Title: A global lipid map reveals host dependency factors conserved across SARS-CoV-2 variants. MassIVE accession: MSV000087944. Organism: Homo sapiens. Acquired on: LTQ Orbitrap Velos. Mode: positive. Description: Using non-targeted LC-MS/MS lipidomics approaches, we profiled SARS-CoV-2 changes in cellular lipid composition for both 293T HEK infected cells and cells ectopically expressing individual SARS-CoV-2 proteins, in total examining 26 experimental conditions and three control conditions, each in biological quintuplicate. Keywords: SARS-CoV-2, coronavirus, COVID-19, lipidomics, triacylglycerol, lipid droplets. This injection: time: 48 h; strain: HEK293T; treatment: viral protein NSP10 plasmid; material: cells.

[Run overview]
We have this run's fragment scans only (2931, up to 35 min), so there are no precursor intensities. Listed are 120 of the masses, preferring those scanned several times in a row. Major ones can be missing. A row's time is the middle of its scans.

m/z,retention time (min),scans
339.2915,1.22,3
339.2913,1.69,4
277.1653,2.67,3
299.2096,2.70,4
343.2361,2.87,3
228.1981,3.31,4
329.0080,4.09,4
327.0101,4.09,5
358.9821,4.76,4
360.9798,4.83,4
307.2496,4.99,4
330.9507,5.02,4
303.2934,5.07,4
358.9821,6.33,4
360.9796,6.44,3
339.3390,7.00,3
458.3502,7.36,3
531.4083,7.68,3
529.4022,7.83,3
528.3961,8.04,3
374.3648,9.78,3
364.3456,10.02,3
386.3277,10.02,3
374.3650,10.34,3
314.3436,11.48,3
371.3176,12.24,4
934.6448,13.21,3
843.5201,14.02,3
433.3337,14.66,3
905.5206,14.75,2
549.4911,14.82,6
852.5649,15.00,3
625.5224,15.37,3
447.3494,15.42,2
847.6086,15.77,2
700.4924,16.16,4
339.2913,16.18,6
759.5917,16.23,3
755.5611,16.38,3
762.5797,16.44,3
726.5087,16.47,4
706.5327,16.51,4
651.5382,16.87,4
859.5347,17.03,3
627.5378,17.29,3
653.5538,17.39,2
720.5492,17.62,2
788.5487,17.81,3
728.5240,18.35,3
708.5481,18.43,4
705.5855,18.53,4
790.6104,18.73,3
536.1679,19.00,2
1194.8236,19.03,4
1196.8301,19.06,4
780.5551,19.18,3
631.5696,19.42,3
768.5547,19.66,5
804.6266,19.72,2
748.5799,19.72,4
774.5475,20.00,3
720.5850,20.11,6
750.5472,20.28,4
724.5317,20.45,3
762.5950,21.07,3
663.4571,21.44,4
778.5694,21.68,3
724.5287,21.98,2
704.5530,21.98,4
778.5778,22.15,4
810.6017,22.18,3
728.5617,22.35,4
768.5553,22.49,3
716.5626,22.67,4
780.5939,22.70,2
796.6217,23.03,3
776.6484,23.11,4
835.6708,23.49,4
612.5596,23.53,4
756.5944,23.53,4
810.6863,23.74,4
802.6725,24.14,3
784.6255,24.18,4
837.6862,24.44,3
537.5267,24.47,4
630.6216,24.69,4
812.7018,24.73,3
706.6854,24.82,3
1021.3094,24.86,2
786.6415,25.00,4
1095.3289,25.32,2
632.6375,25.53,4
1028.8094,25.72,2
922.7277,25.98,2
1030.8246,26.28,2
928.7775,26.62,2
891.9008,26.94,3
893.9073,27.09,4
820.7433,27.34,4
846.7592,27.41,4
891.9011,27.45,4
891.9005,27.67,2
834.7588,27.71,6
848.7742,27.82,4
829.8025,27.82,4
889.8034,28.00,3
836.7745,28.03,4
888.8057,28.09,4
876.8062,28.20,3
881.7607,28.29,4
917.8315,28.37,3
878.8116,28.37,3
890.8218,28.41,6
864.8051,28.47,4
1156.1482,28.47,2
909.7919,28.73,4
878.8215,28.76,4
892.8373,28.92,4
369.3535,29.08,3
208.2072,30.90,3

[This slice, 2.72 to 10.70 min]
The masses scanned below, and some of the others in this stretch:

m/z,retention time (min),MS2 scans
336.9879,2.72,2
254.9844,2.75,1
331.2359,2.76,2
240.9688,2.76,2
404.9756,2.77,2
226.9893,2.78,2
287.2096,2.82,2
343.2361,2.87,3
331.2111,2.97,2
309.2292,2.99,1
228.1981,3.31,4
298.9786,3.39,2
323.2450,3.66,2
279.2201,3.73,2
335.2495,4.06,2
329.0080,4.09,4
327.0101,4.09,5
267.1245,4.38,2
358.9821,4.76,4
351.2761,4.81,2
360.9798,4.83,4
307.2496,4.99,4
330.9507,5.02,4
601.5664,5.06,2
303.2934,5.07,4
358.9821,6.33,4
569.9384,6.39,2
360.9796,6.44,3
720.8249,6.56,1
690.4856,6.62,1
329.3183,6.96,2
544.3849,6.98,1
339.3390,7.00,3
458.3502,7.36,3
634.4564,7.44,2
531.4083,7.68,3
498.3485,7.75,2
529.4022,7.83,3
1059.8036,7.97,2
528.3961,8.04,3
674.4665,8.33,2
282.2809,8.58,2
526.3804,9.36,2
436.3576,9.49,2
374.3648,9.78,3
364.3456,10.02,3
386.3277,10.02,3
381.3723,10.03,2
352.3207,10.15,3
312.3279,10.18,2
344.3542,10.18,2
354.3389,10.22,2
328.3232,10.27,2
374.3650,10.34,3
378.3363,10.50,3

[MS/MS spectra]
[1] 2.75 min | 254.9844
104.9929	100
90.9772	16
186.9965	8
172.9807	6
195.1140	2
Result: Probably not a sample metabolite as such: salt cluster ion, C5H7O6Na4+.

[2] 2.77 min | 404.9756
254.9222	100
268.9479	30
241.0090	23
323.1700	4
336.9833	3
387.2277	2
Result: Likely inorganic or metal-containing ion.

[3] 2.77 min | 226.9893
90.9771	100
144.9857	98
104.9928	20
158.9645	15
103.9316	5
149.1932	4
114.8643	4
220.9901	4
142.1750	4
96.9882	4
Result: Likely inorganic or metal-containing ion.

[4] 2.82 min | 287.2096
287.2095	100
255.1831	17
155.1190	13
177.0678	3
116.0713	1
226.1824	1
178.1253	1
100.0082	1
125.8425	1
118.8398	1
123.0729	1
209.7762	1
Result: Mass differences fit CH4O to 255.1831. Low-mass fragments fit 155.1190 C8H15N2O+, 116.0713 C5H10NO2+. Tentative formulas, best first: C13H27N4O3+, score 0.19.

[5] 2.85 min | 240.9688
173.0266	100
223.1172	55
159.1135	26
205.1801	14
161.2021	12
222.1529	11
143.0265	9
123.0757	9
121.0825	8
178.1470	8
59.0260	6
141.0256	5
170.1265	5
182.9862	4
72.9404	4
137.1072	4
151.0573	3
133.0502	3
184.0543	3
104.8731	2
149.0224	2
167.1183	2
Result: Probably not a sample metabolite as such: salt cluster ion, C4H5O6Na4+. A better scan would help confirm this.

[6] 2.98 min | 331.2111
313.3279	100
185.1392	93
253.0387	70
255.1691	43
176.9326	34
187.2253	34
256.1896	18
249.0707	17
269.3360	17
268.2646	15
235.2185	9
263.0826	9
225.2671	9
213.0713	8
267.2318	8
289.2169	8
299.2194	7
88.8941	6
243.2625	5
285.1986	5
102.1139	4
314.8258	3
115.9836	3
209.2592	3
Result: Best ion formula, uncertain: C15H32NaO6+. This ion alone may not settle the call. Some main peaks are unassigned, so the spectrum may be mixed.

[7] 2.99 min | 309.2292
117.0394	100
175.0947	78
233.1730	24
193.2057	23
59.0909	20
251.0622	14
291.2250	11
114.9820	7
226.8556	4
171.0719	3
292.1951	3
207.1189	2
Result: Best ion formula, uncertain: C15H33O6+. A better scan would help confirm this. Some main peaks are unassigned, so the spectrum may be mixed.

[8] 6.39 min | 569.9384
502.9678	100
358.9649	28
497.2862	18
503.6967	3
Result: Likely inorganic or metal-containing ion.

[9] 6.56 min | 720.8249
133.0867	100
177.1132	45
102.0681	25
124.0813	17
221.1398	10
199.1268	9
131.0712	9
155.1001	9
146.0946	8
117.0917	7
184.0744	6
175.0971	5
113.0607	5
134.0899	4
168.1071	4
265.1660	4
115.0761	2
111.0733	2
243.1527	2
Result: Low-mass fragments fit 133.0867 C6H13O3+, 131.0712 C6H11O3+, 117.0917 C6H13O2+. Often a marker: 133.0867 (polyethylene glycol unit); isomers are possible.

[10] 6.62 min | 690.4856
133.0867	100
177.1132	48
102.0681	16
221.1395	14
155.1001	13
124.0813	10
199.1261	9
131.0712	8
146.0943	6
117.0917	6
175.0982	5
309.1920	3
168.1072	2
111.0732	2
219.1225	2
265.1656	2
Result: Low-mass fragments fit 133.0867 C6H13O3+, 131.0712 C6H11O3+, 117.0917 C6H13O2+. Often a marker: 133.0867 (polyethylene glycol unit); isomers are possible.

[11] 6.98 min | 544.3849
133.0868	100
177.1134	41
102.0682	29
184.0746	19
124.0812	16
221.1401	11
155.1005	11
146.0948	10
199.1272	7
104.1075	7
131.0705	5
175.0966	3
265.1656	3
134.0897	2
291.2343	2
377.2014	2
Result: Low-mass fragments fit 133.0868 C6H13O3+, 104.1075 C5H14NO+. Often a marker: 133.0868 (polyethylene glycol unit); isomers are possible. Tentative formulas, best first: C27H55NNaO8+, score 0.19.

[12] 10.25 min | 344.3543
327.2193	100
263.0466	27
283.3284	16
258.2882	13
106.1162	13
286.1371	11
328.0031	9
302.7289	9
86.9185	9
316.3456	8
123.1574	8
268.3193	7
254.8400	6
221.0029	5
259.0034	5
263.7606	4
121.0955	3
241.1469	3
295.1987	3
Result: Best ion formula, uncertain: C21H46NO2+. Some main peaks are unassigned, so the spectrum may be mixed.

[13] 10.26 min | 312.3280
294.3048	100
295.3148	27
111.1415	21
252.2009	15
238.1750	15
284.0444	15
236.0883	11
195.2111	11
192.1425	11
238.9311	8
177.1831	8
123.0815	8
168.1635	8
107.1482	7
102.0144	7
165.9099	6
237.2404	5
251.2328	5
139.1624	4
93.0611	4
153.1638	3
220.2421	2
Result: Best ion formula, uncertain: C20H42NO+. A better scan would help confirm this. Some main peaks are unassigned, so the spectrum may be mixed.

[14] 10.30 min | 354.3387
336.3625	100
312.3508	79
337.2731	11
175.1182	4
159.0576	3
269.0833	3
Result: Best ion formula, uncertain: C22H44NO2+. A better scan would help confirm this. Some main peaks are unassigned, so the spectrum may be mixed.

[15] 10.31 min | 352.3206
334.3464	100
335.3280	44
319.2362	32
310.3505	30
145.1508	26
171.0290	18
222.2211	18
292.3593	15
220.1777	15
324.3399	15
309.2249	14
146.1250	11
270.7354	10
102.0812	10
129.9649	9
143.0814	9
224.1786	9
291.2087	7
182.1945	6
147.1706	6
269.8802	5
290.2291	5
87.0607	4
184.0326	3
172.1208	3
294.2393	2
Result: Best ion formula, uncertain: C20H43NNaO2+. This ion alone may not settle the call. Some main peaks are unassigned, so the spectrum may be mixed.

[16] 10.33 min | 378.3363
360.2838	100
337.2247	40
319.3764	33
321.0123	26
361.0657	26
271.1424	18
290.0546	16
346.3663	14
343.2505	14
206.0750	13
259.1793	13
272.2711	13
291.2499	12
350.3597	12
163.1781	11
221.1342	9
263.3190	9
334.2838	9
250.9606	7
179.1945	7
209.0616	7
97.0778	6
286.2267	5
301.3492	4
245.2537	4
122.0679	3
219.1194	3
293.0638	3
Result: The ion is C22H45NNaO2+. This ion alone may not settle the call. Some main peaks are unassigned, so the spectrum may be mixed.

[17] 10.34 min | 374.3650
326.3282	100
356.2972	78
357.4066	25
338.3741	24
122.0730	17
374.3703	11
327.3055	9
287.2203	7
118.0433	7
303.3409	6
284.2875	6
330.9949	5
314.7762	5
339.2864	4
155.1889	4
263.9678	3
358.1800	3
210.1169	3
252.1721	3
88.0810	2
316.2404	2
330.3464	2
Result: The ion is C22H48NO3+. A better scan would help confirm this. Some main peaks are unassigned, so the spectrum may be mixed.

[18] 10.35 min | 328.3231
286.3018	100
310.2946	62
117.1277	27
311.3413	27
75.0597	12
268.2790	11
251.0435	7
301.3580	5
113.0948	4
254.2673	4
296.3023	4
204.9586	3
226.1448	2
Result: Best ion formula, uncertain: C20H42NO2+. Some main peaks are unassigned, so the spectrum may be mixed.

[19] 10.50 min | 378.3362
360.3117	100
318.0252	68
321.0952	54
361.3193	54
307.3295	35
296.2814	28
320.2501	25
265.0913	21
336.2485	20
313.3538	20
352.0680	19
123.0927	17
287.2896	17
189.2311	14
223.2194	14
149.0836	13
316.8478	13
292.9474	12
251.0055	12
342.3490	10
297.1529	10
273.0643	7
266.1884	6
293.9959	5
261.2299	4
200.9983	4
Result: Best ion formula, uncertain: C22H45NNaO2+. This ion alone may not settle the call. Some main peaks are unassigned, so the spectrum may be mixed.

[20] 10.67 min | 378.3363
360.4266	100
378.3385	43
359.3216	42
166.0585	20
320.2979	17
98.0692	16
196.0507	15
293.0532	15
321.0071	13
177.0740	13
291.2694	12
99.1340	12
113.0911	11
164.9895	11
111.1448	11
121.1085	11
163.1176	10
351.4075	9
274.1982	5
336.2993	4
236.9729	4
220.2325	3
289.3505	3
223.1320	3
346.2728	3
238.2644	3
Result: Best ion formula, uncertain: C22H45NNaO2+. This ion alone may not settle the call. Some main peaks are unassigned, so the spectrum may be mixed.

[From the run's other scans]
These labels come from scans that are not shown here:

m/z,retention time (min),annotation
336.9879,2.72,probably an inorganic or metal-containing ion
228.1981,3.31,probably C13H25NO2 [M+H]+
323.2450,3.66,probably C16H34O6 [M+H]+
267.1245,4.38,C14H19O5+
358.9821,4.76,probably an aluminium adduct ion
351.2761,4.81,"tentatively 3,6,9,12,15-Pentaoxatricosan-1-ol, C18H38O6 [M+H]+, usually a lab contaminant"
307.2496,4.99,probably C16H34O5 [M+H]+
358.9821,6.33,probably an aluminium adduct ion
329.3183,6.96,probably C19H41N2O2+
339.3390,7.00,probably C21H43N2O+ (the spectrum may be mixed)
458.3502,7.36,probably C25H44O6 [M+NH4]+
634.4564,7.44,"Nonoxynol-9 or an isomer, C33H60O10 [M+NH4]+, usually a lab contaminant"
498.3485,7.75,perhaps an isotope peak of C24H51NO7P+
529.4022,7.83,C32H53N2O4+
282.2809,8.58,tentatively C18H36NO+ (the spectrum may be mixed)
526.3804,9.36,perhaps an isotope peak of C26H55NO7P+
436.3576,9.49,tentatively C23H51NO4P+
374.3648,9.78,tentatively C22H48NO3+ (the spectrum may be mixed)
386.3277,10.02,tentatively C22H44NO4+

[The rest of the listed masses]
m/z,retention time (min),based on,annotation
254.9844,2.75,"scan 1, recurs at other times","probably a salt cluster ion (perhaps background, or a peak's tail)"
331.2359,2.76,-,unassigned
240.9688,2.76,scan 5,probably a salt cluster ion
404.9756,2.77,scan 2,probably an inorganic or metal-containing ion
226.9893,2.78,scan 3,probably an inorganic or metal-containing ion
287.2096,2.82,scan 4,unassigned
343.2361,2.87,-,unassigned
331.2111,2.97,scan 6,tentatively C15H32NaO6+ (the spectrum may be mixed)
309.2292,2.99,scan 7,tentatively C15H33O6+ (the spectrum may be mixed)
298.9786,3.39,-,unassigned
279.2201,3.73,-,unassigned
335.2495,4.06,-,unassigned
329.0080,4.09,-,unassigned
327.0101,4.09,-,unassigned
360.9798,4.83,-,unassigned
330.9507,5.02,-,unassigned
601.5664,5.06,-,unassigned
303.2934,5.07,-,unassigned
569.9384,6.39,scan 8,probably an inorganic or metal-containing ion
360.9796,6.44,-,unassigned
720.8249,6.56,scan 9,unassigned
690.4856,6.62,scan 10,unassigned
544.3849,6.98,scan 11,unassigned
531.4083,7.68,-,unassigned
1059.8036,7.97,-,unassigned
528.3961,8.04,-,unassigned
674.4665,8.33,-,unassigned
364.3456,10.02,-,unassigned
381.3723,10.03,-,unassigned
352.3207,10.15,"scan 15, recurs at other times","tentatively C20H43NNaO2+ (the spectrum may be mixed) (perhaps background, or a peak's tail)"
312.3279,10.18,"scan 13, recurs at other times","tentatively C20H42NO+ (the spectrum may be mixed) (perhaps background, or a peak's tail)"
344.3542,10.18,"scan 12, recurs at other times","tentatively C21H46NO2+ (the spectrum may be mixed) (perhaps background, or a peak's tail)"
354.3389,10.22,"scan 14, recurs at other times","tentatively C22H44NO2+ (the spectrum may be mixed) (perhaps background, or a peak's tail)"
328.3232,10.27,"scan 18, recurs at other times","tentatively C20H42NO2+ (the spectrum may be mixed) (perhaps background, or a peak's tail)"
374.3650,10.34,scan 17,probably C22H48NO3+ (the spectrum may be mixed)
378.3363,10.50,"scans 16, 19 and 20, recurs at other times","probably C22H45NNaO2+ (the spectrum may be mixed) (perhaps background, or a peak's tail)"